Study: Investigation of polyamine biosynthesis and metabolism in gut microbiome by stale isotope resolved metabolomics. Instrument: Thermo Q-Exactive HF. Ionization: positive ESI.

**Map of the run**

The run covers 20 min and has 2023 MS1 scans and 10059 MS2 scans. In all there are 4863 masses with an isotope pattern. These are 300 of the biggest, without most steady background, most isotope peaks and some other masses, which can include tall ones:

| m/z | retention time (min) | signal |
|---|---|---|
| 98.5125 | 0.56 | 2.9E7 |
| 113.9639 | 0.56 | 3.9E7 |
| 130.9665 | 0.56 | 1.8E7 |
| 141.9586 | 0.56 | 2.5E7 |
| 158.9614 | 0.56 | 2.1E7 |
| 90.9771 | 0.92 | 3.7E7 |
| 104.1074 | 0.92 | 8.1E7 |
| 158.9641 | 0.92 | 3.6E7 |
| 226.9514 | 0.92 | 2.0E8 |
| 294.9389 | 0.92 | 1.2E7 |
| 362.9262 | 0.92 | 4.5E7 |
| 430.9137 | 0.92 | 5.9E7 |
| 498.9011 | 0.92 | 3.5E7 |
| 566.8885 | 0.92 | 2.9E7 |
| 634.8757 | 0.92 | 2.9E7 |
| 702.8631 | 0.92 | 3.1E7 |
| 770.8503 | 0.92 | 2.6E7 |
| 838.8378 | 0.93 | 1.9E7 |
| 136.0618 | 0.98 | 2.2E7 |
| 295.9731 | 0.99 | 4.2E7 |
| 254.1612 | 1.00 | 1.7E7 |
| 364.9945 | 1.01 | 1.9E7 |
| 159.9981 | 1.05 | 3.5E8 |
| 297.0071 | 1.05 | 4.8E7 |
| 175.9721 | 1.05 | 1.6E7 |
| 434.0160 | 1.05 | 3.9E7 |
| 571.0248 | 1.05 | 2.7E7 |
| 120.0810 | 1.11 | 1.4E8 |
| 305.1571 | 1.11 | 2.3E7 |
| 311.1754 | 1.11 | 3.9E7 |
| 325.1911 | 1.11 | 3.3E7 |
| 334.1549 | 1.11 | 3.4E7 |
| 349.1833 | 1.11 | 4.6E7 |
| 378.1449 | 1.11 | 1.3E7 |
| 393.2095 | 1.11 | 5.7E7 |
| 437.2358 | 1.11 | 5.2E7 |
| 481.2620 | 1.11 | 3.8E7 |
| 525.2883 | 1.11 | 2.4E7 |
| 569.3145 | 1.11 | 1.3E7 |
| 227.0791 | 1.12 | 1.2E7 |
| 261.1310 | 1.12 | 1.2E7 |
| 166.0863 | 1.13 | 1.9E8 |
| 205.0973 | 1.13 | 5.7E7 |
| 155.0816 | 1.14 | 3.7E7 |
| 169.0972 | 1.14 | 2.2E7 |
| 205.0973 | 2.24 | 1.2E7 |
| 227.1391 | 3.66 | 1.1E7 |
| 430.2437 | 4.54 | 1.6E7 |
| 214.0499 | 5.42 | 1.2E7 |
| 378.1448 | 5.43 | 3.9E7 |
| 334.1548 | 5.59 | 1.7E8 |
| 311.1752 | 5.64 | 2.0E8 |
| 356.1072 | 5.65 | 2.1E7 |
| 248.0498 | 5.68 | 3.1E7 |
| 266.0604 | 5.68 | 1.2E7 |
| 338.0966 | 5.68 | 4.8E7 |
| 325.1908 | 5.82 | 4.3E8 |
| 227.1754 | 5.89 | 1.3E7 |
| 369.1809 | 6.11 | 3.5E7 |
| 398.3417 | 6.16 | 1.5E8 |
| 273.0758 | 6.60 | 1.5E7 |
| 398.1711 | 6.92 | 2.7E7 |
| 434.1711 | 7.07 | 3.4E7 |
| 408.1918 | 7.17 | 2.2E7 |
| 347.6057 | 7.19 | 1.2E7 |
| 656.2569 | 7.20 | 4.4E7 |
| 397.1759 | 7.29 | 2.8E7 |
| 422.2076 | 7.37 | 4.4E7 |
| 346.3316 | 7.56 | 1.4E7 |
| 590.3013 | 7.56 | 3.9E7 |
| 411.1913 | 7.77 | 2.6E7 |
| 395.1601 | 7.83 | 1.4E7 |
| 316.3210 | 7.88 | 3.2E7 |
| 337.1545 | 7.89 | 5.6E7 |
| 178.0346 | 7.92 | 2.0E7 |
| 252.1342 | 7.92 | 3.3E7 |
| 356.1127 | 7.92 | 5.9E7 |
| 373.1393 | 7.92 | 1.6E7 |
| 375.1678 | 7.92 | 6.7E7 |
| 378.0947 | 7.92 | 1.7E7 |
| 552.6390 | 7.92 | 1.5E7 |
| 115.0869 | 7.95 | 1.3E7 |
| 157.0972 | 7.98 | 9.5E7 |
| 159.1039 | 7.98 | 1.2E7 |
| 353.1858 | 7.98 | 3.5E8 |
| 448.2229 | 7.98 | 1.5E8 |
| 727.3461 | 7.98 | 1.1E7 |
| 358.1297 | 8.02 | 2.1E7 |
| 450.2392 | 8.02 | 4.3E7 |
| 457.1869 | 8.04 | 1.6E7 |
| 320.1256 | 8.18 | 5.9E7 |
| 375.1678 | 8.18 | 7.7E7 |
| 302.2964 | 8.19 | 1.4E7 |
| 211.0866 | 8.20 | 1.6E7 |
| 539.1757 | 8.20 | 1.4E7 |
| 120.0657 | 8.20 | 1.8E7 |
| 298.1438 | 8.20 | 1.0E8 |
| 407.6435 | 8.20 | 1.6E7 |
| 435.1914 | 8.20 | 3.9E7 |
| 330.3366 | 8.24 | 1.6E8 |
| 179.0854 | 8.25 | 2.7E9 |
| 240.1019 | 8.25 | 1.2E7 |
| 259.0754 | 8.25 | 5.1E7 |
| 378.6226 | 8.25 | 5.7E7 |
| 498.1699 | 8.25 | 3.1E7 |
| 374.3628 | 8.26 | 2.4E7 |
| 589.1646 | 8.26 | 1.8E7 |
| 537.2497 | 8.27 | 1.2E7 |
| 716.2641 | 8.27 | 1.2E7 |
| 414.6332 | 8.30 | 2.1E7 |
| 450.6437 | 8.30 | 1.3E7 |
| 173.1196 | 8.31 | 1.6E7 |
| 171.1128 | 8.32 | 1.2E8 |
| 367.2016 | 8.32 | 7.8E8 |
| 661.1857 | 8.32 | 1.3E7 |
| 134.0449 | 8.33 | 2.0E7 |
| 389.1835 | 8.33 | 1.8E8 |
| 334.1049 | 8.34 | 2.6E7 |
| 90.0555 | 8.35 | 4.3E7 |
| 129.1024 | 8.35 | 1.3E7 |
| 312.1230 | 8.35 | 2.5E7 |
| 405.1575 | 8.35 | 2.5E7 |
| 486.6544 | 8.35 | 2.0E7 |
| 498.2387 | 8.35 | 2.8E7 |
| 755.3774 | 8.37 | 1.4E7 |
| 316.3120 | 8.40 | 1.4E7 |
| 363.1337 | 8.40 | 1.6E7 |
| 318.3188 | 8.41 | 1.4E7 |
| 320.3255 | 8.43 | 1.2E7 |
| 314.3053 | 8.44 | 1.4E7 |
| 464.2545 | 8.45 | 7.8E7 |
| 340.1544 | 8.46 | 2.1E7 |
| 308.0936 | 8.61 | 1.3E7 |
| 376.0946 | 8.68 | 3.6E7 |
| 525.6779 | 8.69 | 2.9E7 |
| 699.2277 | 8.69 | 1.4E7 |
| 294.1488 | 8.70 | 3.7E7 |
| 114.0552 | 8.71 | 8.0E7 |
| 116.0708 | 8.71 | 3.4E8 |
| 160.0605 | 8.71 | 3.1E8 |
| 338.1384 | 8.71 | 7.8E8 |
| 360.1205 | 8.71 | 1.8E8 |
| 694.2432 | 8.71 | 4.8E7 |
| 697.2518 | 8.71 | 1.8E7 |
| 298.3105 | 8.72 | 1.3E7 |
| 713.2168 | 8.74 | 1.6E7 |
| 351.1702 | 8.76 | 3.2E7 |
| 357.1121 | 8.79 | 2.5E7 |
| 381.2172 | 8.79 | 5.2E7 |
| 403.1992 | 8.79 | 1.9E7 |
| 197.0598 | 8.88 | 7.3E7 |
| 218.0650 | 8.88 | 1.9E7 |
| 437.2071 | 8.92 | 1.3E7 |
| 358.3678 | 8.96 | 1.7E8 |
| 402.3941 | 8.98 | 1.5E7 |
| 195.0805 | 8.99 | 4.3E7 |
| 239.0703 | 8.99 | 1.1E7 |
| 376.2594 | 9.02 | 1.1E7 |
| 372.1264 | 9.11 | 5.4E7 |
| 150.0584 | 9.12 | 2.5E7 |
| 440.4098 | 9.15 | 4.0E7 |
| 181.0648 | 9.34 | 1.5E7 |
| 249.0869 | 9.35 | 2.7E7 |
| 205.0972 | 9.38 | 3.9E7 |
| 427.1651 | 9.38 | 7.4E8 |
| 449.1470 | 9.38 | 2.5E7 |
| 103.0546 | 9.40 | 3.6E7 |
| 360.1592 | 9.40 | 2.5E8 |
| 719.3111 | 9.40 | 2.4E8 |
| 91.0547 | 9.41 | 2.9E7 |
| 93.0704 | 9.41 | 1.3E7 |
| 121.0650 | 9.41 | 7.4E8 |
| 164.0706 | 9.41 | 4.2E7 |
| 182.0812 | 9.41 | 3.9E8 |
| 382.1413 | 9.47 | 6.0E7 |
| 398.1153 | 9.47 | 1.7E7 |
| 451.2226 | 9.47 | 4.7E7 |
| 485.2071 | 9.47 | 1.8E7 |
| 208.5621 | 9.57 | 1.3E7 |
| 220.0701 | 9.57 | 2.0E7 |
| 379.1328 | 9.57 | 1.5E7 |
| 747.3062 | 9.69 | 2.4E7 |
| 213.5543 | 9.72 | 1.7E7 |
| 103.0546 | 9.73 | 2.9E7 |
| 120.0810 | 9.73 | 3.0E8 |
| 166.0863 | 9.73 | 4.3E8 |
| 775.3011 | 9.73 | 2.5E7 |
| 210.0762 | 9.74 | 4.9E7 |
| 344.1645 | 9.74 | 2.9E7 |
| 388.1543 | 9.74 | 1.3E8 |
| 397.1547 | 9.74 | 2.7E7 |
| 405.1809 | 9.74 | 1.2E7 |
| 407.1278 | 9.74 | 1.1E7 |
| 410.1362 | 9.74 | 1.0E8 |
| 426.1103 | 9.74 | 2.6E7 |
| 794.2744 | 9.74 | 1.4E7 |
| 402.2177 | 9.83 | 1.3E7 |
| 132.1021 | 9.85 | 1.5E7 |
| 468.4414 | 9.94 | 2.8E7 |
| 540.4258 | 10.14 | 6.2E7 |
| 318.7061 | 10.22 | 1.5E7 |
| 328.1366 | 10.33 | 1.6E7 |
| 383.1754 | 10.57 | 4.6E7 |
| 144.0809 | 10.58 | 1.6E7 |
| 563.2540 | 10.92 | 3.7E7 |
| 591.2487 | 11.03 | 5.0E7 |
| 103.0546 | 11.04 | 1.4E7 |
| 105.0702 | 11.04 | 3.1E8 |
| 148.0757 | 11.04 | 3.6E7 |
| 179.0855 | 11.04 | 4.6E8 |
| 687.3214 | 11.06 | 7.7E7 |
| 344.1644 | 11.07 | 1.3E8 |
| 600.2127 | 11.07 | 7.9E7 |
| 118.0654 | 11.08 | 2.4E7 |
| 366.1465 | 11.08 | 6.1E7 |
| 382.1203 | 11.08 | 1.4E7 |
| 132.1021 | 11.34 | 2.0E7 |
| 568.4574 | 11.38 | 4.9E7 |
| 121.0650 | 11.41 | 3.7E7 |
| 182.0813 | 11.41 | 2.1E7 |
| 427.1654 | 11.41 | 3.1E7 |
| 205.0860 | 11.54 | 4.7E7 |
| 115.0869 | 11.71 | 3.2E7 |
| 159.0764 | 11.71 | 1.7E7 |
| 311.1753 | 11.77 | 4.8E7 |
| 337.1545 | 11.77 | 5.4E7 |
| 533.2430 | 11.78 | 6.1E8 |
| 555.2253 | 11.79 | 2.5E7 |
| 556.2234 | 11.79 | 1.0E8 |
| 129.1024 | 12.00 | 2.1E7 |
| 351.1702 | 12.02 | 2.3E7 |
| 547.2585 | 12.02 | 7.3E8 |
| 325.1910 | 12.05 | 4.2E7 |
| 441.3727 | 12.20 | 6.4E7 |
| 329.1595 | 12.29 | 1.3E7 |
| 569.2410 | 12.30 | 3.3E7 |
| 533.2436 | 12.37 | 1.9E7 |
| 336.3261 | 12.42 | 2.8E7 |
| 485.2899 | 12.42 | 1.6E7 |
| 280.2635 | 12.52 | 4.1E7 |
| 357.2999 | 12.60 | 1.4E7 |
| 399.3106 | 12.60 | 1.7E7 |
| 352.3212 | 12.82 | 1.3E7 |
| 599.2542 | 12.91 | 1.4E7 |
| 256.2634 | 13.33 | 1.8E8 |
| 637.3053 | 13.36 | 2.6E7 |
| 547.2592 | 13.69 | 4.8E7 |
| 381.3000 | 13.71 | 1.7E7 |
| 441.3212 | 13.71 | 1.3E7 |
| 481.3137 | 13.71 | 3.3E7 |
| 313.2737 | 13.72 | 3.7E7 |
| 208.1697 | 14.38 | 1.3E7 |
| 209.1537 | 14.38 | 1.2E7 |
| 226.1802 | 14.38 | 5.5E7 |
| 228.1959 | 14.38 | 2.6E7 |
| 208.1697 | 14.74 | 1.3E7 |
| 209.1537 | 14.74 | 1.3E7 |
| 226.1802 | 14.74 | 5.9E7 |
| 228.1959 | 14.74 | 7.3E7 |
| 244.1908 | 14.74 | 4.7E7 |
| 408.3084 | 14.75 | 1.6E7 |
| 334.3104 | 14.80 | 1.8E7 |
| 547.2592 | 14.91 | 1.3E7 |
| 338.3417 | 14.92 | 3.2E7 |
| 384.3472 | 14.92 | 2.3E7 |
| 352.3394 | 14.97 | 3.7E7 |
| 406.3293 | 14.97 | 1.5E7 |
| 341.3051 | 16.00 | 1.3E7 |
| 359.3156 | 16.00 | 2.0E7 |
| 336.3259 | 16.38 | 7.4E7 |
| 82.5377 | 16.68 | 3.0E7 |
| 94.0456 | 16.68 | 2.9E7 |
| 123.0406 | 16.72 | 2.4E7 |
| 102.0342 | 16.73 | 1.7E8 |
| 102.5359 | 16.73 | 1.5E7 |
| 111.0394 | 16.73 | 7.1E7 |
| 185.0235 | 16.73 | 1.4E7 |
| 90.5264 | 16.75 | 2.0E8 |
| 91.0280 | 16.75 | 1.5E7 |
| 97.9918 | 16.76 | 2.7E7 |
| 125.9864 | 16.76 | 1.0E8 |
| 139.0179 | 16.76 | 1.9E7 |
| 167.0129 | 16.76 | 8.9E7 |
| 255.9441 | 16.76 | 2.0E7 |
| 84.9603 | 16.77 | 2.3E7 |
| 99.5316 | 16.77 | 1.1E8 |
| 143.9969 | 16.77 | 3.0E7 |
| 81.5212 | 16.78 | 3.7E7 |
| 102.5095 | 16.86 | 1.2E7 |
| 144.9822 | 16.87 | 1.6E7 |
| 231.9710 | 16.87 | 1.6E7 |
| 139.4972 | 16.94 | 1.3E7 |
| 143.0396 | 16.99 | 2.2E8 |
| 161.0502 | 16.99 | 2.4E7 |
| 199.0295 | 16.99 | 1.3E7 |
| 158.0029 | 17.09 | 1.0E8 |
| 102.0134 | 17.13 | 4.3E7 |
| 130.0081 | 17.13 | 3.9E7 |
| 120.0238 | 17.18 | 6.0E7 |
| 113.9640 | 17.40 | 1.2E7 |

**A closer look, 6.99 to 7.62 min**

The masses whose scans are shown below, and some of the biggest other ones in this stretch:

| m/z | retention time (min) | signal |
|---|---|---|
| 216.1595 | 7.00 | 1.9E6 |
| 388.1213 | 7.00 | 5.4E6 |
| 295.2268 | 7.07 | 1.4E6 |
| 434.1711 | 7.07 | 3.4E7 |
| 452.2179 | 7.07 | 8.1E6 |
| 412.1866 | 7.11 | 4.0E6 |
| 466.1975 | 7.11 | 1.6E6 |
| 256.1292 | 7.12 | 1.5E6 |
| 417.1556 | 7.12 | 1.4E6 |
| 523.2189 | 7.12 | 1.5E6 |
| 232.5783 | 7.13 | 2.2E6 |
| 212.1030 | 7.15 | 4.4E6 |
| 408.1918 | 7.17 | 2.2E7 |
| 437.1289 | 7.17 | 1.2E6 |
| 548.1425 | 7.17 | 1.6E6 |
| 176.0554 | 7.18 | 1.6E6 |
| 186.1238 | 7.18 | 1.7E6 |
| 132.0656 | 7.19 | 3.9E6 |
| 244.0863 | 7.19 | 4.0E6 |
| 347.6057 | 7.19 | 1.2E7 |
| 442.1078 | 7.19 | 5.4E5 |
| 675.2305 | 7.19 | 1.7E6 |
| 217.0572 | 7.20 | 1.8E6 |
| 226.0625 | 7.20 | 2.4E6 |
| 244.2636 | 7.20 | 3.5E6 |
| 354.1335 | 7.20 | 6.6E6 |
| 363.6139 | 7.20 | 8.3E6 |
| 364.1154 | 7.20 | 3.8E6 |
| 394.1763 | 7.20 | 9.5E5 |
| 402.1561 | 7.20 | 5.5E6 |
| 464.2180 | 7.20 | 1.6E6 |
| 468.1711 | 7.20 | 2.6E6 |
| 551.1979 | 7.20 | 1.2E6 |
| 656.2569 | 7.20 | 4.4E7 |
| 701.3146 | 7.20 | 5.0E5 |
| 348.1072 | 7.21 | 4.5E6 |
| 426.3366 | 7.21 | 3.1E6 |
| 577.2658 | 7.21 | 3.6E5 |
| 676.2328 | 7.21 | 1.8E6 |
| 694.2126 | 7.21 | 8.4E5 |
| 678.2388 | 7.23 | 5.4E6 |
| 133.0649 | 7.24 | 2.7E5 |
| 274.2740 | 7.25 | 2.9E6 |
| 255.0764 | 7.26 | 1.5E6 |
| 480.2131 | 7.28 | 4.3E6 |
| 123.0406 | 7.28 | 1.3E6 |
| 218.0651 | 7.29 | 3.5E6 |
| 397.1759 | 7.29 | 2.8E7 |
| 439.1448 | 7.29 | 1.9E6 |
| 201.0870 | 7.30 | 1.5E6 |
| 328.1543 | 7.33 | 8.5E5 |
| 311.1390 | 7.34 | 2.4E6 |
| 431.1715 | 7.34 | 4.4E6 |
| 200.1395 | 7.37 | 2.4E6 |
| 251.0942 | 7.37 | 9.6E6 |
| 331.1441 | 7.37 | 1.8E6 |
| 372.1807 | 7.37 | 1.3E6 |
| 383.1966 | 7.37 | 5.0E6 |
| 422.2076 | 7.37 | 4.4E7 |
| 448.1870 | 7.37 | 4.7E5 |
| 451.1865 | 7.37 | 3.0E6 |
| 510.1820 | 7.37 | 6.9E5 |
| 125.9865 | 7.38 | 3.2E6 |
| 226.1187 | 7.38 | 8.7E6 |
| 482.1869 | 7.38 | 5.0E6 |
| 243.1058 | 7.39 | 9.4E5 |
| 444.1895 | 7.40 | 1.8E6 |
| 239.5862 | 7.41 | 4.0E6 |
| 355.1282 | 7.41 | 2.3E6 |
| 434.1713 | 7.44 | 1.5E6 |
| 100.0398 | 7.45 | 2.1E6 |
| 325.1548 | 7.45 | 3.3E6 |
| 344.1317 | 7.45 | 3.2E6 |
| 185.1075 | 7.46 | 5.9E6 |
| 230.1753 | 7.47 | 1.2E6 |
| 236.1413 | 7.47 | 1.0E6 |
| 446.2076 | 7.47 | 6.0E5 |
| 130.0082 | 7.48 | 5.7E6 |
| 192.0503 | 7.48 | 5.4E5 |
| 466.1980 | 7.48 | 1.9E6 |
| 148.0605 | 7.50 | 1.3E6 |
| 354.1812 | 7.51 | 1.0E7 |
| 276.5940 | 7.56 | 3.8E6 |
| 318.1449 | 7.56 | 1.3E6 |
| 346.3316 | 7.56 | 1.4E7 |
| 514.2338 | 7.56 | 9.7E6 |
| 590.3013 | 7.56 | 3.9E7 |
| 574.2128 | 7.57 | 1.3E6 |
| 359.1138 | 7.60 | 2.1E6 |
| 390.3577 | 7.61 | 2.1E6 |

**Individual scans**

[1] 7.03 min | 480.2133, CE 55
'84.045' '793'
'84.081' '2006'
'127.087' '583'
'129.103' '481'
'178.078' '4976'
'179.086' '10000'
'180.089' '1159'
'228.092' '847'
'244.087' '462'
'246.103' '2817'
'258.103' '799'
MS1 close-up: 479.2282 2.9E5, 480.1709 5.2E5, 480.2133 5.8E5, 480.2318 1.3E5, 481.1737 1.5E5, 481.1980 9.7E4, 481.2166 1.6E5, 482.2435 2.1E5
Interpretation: Ion C26H30N3O6+, likely [M+H]+ of C26H29N3O6; structure open. The spectrum may be mixed.
Fragment ions:
  258.103: C17H12N3+
  246.103: C16H12N3+
  244.087: C16H10N3+
  179.086: C14H11+
  178.078: C14H10+•
  129.103: C6H13N2O+
  127.087: C6H11N2O+
  84.081: C5H10N+
  84.045: C4H6NO+
Ranked candidates for C26H29N3O6 [M+H]+:
  13% O=C(O)CCC(NC(=O)OCC1c2ccccc2-c2ccccc21)C(=O)NC1CCCCNC1=O
  7% O=C1CCC(C(=O)NC(CCCCNC(=O)OCC2c3ccccc3-c3ccccc32)C(=O)O)N1 (in silico)
  80% something else

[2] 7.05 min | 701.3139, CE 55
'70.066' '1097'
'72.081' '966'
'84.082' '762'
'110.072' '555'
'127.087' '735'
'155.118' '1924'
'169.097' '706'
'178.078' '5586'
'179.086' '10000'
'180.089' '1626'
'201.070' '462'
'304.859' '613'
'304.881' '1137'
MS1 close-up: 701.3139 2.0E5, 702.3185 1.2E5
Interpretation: Low-mass fragments fit 169.097 C8H13N2O2+, 155.118 C8H15N2O+, 127.087 C6H11N2O+, 110.072 C5H8N3+, 84.082 C5H10N+, 72.081 C4H10N+.

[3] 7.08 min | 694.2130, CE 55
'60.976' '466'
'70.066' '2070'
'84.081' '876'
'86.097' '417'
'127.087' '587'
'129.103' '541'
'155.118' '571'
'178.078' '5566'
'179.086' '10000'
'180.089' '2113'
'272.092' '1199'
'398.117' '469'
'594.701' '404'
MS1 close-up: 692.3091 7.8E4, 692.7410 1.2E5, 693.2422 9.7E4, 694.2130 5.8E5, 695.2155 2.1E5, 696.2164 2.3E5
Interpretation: Low-mass fragments fit 155.118 C8H15N2O+, 129.103 C6H13N2O+, 127.087 C6H11N2O+, 84.081 C5H10N+.

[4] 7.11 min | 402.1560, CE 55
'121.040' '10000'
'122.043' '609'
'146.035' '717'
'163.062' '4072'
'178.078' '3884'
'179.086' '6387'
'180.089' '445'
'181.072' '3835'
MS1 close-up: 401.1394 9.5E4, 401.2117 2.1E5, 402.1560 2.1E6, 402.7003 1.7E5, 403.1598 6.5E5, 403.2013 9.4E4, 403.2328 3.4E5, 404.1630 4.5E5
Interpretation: Ion C22H20N5O3+, likely [M+H]+ of C22H19N5O3; structure open.
Fragment ions:
  181.072: C7H9N4O2+
  179.086: C14H11+
  178.078: C14H10+•
  163.062: C7H7N4O+
  146.035: C7H4N3O+
  121.040: C6H5N2O+
Ranked candidates for C22H19N5O3 [M+H]+:
  15% Nc1nc2[nH]cc(CNC(=O)OCC3c4ccccc4-c4ccccc43)c2c(=O)[nH]1 (in silico)
  85% something else

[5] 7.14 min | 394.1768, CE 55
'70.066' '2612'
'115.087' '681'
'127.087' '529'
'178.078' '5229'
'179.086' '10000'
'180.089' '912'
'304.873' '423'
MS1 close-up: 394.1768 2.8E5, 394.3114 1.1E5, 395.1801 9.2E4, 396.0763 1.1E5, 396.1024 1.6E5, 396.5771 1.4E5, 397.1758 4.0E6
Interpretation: Ion C22H24N3O4+, likely [M+H]+ of C22H23N3O4; structure open.
Fragment ions:
  179.086: C14H11+
  178.078: C14H10+•
  127.087: C6H11N2O+
  115.087: C5H11N2O+
  70.066: C4H8N+
Ranked candidates:
  11% NC(=O)C1CCCN1C(=O)CNC(=O)OCC1c2ccccc2-c2ccccc21 as [M+H]+ (in silico)
  7% CNC(=O)NCCCC(NC(=O)OCC1c2ccccc2-c2ccccc21)C(=O)O as [M+H-H2O]+
  82% something else

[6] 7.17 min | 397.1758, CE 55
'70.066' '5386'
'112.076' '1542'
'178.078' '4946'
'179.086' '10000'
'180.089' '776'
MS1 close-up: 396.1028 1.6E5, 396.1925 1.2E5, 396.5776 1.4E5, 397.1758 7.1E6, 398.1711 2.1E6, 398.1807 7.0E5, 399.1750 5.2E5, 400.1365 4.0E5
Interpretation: [M+H]+ of C22H24N2O5; a weak lead is CC(=O)NCCCC(NC(=O)OCC1c2ccccc2-c2ccccc21)C(=O)O or something close to it. Likely class: Fluorenes.
Fragment ions:
  179.086: C14H11+
  178.078: C14H10+•
  112.076: C6H10NO+
  70.066: C4H8N+
Ranked candidates for C22H24N2O5 [M+H]+:
  14% CC(=O)NCCCC(NC(=O)OCC1c2ccccc2-c2ccccc21)C(=O)O
  5% CC(=O)NC(CCCNC(=O)OCC1c2ccccc2-c2ccccc21)C(=O)O (in silico)
  81% something else

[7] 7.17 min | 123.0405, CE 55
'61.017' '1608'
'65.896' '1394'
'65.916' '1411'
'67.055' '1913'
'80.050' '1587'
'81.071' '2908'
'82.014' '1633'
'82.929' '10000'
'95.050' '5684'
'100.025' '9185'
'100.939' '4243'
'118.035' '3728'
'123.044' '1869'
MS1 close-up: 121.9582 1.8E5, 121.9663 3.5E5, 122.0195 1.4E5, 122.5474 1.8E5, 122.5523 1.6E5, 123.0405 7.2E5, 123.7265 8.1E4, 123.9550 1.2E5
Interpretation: Low-mass fragments fit 67.055 C5H7+.

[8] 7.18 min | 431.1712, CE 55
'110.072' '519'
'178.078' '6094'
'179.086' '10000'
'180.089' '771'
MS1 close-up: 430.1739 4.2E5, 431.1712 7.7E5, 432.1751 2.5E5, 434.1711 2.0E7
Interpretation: Formula candidates: C24H23N4O4+, score 0.72. If right, neutral C24H22N4O4, [M+H]+. If C24H23N4O4+: peaks explained: 179.086 C14H11+, 110.072 C5H8N3+.

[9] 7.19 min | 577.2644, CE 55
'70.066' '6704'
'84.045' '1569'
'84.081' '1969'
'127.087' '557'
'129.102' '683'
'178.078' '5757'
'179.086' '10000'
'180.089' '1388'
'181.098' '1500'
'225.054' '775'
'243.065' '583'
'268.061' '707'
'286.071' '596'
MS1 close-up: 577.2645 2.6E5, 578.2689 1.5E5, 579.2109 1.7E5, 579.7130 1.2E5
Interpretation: Low-mass fragments fit 129.102 C6H13N2O+, 127.087 C6H11N2O+, 84.081 C5H10N+, 84.045 C4H6NO+. Possible markers: 84.081 (lysine or pipecolate immonium), 84.045 (glutamate or glutamine fragment).

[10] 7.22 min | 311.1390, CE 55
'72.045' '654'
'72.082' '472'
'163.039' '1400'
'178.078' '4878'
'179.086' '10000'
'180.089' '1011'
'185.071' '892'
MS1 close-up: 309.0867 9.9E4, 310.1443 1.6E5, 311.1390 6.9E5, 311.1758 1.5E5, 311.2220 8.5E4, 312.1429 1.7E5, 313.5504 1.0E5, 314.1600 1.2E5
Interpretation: Ion C18H19N2O3+, likely [M+H]+ of C18H18N2O3; structure open. Likely class: Fluorenes.
Fragment ions:
  185.071: C11H9N2O+
  179.086: C14H11+
  178.078: C14H10+•
  163.039: C9H7O3+
  72.082: C4H10N+
  72.045: C3H6NO+
Ranked candidates:
  14% 9H-fluoren-9-ylmethyl N-(3-amino-3-oxopropyl)carbamate, NC(=O)CCNC(=O)OCC1c2ccccc2-c2ccccc21 as [M+H]+ (in silico)
  5% 9H-fluoren-9-ylmethyl 3-oxoazetidine-1-carboxylate, O=C1CN(C(=O)OCC2c3ccccc3-c3ccccc32)C1 as [M+NH4]+
  81% something else

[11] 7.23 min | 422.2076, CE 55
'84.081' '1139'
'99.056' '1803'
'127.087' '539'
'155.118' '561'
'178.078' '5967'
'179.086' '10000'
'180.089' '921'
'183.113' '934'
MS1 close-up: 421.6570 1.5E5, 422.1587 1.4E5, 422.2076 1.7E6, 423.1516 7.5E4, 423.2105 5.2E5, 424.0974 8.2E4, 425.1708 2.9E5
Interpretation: Best ion formula, uncertain: C24H28N3O4+. This ion alone may not settle the call.
Fragment ions:
  183.113: C9H15N2O2+
  179.086: C14H11+
  178.078: C14H10+•
  155.118: C8H15N2O+
  127.087: C6H11N2O+
  99.056: C4H7N2O+
  84.081: C5H10N+

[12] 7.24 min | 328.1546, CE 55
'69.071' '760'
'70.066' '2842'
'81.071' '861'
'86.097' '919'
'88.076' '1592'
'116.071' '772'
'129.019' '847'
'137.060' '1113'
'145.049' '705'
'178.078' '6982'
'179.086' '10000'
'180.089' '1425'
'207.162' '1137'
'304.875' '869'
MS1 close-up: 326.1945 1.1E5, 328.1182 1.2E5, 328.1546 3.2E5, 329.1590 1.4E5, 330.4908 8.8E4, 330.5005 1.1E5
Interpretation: Ion C19H22NO4+, likely [M+H]+ of C19H21NO4; structure open. Likely class: Fluorenes.
Fragment ions:
  179.086: C14H11+
  178.078: C14H10+•
  145.049: C6H9O4+
  137.060: C8H9O2+
  129.019: C5H5O4+
  116.071: C5H10NO2+
  88.076: C4H10NO+
  86.097: C5H12N+
  81.071: C6H9+
  70.066: C4H8N+
  69.071: C5H9+
Ranked candidates for C19H21NO4 [M+H]+:
  45% CC(O)C(CO)NC(=O)OCC1c2ccccc2-c2ccccc21
  21% 9H-fluoren-9-ylmethyl N,N-bis(2-hydroxyethyl)carbamate, O=C(OCC1c2ccccc2-c2ccccc21)N(CCO)CCO
  34% something else

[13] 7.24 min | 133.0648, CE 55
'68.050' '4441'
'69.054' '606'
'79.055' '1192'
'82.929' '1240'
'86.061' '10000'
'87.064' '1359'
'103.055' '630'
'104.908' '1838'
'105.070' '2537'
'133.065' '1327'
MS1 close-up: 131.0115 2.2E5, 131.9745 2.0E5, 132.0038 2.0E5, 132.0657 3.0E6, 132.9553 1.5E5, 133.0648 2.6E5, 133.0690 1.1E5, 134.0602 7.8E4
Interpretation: Ion formula C9H9O+; adduct and structure open. This ion alone may not settle the call. Some main peaks are unassigned, so the spectrum may be mixed. The spectrum may be mixed.

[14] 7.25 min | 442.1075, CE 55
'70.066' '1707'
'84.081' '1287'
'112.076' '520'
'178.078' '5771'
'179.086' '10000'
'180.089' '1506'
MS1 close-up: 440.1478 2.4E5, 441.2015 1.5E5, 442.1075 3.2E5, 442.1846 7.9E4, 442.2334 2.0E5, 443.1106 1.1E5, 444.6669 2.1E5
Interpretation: Low-mass fragments fit 112.076 C6H10NO+, 84.081 C5H10N+, 70.066 C4H8N+. Possible markers: 70.066 (proline immonium). Formula candidates: C29H16NO4+, score 0.64. If right, neutral C29H15NO4, [M+H]+.

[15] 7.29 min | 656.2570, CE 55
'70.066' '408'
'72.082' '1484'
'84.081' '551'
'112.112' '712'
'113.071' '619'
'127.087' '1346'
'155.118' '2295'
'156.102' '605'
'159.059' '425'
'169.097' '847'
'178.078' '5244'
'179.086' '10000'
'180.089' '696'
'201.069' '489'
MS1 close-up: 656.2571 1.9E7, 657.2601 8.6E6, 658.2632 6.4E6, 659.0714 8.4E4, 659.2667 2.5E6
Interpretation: Low-mass fragments fit 169.097 C8H13N2O2+, 156.102 C8H14NO2+, 155.118 C8H15N2O+, 127.087 C6H11N2O+, 113.071 C5H9N2O+, 112.112 C7H14N+, 84.081 C5H10N+.

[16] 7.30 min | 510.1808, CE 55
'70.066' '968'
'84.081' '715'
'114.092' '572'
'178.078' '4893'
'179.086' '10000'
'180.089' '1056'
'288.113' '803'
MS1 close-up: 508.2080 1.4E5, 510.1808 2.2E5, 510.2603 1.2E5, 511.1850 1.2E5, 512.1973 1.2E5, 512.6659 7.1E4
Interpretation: Low-mass fragments fit 114.092 C6H12NO+, 84.081 C5H10N+.

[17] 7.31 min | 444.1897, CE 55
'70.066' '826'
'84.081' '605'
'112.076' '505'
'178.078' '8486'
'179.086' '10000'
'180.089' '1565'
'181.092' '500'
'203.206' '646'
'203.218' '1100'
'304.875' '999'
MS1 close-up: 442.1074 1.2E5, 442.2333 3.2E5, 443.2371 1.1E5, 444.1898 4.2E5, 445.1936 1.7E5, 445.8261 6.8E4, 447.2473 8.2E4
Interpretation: Low-mass fragments fit 112.076 C6H10NO+, 84.081 C5H10N+.

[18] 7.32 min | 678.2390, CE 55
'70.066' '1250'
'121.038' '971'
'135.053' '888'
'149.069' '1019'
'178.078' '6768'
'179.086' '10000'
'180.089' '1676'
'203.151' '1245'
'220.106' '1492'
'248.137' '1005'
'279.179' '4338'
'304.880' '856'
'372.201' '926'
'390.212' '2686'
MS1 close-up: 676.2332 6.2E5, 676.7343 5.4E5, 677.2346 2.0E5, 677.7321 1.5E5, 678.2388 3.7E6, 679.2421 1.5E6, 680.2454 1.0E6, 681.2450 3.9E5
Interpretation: Low-mass fragments fit 70.066 C4H8N+.

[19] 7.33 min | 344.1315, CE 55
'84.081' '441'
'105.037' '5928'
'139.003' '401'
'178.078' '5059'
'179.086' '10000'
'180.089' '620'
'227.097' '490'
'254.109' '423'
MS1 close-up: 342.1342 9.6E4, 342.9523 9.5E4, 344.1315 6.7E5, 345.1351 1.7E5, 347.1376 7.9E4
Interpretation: Ion formula C19H22NO3S+; adduct and structure open. Likely class: Fluorenes.
Fragment ions:
  179.086: C14H11+
  178.078: C14H10+•
  105.037: C4H9OS+
  84.081: C5H10N+

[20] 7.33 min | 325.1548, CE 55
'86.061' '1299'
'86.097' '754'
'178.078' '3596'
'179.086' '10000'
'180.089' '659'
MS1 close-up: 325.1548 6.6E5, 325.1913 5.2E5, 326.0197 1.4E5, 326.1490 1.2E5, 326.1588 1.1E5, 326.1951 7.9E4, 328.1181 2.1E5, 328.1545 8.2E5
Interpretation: Ion C19H21N2O3+, likely [M+H]+ of C19H20N2O3; structure open. Likely class: Fluorenes.
Fragment ions:
  179.086: C14H11+
  178.078: C14H10+•
  86.097: C5H12N+
  86.061: C4H8NO+

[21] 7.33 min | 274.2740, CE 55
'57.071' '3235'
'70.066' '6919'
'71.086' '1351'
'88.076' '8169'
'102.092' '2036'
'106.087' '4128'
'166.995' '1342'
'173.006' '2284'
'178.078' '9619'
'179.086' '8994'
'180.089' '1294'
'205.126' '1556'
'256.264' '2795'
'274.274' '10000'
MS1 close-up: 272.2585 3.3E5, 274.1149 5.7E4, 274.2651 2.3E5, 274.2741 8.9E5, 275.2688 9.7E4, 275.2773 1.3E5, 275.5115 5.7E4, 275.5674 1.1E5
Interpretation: Ion formula C16H36NO2+; adduct and structure open. Likely class: Organonitrogen compounds.
Fragment ions:
  274.274: C16H36NO2+ (precursor)
  256.264: C16H34NO+
  106.087: C4H12NO2+
  102.092: C5H12NO+
  88.076: C4H10NO+
  71.086: C5H11+
  70.066: C4H8N+
  57.071: C4H9+

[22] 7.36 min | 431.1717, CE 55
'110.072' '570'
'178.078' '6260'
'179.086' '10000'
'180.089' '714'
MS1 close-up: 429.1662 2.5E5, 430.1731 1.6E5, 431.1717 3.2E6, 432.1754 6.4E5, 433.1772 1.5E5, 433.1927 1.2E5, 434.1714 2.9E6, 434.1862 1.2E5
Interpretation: Formula candidates: C24H23N4O4+, score 0.55. If right, neutral C24H22N4O4, [M+H]+. If C24H23N4O4+: fragments: 179.086 C14H11+, 110.072 C5H8N3+.

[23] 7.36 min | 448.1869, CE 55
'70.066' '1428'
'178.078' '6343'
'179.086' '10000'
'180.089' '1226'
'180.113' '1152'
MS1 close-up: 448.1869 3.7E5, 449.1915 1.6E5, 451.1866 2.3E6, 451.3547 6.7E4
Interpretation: Best ion formula, uncertain: C25H26N3O5+.
Fragment ions:
  180.113: C9H14N3O+
  179.086: C14H11+
  178.078: C14H10+•
  70.066: C4H8N+

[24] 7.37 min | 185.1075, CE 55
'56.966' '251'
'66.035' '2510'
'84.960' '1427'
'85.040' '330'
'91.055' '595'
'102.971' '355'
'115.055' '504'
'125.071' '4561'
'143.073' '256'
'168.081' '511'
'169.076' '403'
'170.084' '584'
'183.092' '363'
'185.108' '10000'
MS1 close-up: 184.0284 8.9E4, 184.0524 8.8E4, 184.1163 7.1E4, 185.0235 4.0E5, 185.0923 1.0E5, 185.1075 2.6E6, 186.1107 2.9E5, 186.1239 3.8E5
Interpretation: Ion C12H13N2+, likely [M+H]+ of C12H12N2; structure open.

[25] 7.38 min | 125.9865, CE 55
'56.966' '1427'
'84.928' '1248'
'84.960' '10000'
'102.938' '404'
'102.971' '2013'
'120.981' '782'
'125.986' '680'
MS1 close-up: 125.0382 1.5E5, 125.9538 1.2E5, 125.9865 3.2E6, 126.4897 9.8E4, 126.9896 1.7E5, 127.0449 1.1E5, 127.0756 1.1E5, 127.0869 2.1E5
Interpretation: Reads as calcium adduct ion (CaC3H4NO2+).

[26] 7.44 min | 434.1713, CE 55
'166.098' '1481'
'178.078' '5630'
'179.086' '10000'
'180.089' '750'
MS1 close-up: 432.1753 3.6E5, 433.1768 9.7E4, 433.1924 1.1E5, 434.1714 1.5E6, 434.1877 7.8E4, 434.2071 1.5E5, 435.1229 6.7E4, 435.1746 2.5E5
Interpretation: Best ion formula, uncertain: C24H24N3O5+.
Fragment ions:
  179.086: C14H11+
  178.078: C14H10+•
  166.098: C8H12N3O+

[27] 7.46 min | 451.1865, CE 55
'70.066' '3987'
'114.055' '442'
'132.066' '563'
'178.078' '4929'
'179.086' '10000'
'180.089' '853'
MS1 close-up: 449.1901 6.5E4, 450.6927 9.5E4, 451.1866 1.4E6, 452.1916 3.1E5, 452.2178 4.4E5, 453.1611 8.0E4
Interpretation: Best ion formula, uncertain: C25H27N2O6+. Likely class: Fluorenes.
Fragment ions:
  179.086: C14H11+
  178.078: C14H10+•
  132.066: C5H10NO3+
  114.055: C5H8NO2+
  70.066: C4H8N+

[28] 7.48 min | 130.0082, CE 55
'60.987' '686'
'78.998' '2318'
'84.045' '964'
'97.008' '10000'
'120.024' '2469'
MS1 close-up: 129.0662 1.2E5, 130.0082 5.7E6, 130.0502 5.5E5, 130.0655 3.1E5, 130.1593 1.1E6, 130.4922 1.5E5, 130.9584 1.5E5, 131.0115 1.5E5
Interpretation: Reads as aluminium adduct ion (AlC3H5NO3+).

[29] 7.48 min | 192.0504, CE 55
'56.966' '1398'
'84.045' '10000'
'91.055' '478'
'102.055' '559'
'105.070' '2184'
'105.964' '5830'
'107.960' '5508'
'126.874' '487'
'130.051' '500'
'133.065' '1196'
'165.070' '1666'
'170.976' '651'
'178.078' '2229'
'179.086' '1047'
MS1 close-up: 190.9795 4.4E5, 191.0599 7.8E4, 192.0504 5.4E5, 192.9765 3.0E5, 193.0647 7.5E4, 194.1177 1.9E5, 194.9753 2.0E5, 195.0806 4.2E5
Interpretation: Ion C6H10NO6+, likely [M+H]+ of C6H9NO6; structure open. Some main peaks are unassigned, so the spectrum may be mixed.

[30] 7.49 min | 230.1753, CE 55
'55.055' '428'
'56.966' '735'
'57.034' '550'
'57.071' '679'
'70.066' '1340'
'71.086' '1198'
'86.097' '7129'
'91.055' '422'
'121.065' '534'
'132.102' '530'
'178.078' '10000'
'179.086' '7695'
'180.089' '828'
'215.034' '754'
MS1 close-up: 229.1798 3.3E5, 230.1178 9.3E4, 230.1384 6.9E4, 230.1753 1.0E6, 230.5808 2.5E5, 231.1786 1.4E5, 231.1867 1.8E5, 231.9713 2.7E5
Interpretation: Best ion formula, uncertain: C12H24NO3+. Some main peaks are unassigned, so the spectrum may be mixed.

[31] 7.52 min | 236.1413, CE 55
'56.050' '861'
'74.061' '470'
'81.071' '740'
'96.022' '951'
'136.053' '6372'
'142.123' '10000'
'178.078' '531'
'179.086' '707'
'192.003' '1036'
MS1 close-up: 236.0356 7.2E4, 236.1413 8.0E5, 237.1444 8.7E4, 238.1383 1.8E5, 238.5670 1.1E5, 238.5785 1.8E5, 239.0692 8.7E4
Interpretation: Low-mass fragments fit 142.123 C8H16NO+, 81.071 C6H9+.

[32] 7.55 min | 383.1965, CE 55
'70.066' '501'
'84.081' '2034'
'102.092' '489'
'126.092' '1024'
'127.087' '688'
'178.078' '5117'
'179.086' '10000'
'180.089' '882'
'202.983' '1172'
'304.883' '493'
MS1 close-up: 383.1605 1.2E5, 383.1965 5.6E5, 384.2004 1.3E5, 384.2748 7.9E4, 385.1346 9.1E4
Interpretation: Ion C22H27N2O4+, likely [M+H]+ of C22H26N2O4; structure open.
Fragment ions:
  179.086: C14H11+
  178.078: C14H10+•
  127.087: C6H11N2O+
  126.092: C7H12NO+
  102.092: C5H12NO+
  84.081: C5H10N+
  70.066: C4H8N+

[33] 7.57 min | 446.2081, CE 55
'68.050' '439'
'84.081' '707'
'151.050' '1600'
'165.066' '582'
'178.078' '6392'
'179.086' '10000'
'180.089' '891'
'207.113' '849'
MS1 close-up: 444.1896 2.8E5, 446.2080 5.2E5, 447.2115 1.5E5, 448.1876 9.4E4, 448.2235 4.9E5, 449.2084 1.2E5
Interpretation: Best ion formula, uncertain: C26H28N3O4+.
Fragment ions:
  207.113: C11H15N2O2+
  179.086: C14H11+
  178.078: C14H10+•
  165.066: C8H9N2O2+
  151.050: C7H7N2O2+
  84.081: C5H10N+
  68.050: C4H6N+

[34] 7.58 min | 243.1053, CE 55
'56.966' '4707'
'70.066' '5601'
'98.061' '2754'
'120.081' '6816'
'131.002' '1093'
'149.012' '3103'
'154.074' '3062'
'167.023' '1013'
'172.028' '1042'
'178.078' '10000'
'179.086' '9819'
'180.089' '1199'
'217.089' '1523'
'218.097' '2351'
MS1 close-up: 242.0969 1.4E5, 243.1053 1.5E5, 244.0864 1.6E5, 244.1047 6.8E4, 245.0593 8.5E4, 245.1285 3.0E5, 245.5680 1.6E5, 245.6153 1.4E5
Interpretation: No confident match or formula.

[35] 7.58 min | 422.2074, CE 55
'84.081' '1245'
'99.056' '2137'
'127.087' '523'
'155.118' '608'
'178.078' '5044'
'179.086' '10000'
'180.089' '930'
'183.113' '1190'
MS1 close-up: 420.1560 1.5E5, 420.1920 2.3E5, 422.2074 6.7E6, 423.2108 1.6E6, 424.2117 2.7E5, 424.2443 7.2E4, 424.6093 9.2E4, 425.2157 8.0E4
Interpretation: Formula C24H27N3O4 ([M+H]+), rings plus double bonds: 13. No structure assigned.
Fragment ions:
  183.113: C9H15N2O2+
  179.086: C14H11+
  178.078: C14H10+•
  155.118: C8H15N2O+
  127.087: C6H11N2O+
  99.056: C4H7N2O+
  84.081: C5H10N+

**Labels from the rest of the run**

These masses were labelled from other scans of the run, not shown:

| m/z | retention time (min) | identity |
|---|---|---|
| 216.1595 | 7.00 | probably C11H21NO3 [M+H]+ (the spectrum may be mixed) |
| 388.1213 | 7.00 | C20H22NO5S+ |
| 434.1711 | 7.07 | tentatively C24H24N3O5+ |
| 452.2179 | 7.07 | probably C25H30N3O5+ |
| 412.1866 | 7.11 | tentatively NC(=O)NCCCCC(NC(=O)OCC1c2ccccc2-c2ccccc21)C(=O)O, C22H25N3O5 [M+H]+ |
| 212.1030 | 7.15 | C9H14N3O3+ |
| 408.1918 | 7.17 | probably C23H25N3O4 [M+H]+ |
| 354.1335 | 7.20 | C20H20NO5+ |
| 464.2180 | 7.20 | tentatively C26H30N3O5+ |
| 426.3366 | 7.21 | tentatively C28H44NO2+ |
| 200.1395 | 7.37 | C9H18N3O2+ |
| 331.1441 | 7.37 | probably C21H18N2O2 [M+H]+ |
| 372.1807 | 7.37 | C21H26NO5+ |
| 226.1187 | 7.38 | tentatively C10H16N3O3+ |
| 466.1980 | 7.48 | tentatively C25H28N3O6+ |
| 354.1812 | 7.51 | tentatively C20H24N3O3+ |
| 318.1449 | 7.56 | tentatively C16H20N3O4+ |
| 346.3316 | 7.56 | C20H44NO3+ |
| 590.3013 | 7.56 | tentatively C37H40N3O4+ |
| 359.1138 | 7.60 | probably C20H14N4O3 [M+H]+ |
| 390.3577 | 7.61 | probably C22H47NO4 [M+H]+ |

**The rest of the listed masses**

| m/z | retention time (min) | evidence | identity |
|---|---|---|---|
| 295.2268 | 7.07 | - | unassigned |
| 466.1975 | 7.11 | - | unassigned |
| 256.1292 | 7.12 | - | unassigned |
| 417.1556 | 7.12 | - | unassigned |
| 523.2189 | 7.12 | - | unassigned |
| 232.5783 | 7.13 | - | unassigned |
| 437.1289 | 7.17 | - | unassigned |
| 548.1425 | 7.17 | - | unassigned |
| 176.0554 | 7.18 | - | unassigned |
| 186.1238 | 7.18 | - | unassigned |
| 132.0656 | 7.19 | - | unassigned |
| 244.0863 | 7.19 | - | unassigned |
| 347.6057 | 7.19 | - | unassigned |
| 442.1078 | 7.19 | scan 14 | unassigned |
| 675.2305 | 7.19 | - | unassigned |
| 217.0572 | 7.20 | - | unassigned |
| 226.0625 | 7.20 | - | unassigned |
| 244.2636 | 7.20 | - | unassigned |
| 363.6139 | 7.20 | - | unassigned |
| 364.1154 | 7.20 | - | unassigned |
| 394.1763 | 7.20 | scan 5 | probably C22H23N3O4 [M+H]+ |
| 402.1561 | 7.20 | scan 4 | probably C22H19N5O3 [M+H]+ |
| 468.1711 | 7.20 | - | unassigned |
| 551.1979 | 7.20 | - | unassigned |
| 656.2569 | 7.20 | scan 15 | unassigned |
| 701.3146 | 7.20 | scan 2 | unassigned |
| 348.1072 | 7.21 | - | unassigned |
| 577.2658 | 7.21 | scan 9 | unassigned |
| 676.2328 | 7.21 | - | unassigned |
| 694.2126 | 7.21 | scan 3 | unassigned |
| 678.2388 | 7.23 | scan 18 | unassigned |
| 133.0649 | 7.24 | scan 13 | probably C9H9O+ (the spectrum may be mixed) |
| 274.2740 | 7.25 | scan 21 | C16H36NO2+ |
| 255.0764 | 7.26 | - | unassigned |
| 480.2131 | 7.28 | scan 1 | probably C26H29N3O6 [M+H]+ (the spectrum may be mixed) |
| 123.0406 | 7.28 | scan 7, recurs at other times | unassigned (perhaps background, or a peak's tail) |
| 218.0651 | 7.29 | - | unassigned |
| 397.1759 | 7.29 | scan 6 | tentatively CC(=O)NCCCC(NC(=O)OCC1c2ccccc2-c2ccccc21)C(=O)O or an isomer, C22H24N2O5 [M+H]+ |
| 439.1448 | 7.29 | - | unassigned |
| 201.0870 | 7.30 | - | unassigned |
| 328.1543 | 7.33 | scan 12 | probably C19H21NO4 [M+H]+ |
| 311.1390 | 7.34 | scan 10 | probably C18H18N2O3 [M+H]+ |
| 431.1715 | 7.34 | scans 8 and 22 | unassigned |
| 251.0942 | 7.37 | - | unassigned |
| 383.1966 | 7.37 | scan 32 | probably C22H26N2O4 [M+H]+ |
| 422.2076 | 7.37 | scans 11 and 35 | probably C24H27N3O4 [M+H]+ |
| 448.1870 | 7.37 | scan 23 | tentatively C25H26N3O5+ |
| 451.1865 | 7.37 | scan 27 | tentatively C25H27N2O6+ |
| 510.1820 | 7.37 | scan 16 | unassigned |
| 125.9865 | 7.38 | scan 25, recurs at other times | probably a calcium adduct ion (perhaps background, or a peak's tail) |
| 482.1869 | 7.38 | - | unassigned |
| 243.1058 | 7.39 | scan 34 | unassigned |
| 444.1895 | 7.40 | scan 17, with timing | probably [M+Na]+ of the molecule that gives 422.2076 (C24H27N3O4) |
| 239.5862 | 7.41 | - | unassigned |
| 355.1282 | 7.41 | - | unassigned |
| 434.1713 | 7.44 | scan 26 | tentatively C24H24N3O5+ |
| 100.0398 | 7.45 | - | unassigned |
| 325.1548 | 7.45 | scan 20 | probably C19H20N2O3 [M+H]+ |
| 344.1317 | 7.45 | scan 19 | C19H22NO3S+ |
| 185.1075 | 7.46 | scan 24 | probably C12H12N2 [M+H]+ |
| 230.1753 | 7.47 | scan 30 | tentatively C12H24NO3+ (the spectrum may be mixed) |
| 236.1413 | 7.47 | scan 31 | unassigned |
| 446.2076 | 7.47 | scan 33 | tentatively C26H28N3O4+ |
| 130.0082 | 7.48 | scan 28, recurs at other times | probably an aluminium adduct ion (perhaps background, or a peak's tail) |
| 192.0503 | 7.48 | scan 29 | probably C6H9NO6 [M+H]+ (the spectrum may be mixed) |
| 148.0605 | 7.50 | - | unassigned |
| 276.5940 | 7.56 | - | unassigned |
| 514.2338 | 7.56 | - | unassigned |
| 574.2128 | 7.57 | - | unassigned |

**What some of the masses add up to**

- At 7.37 min, 2 masses probably come from one molecule, C24H27N3O4: 422.2076 [M+H]+ and 444.1895 [M+Na]+.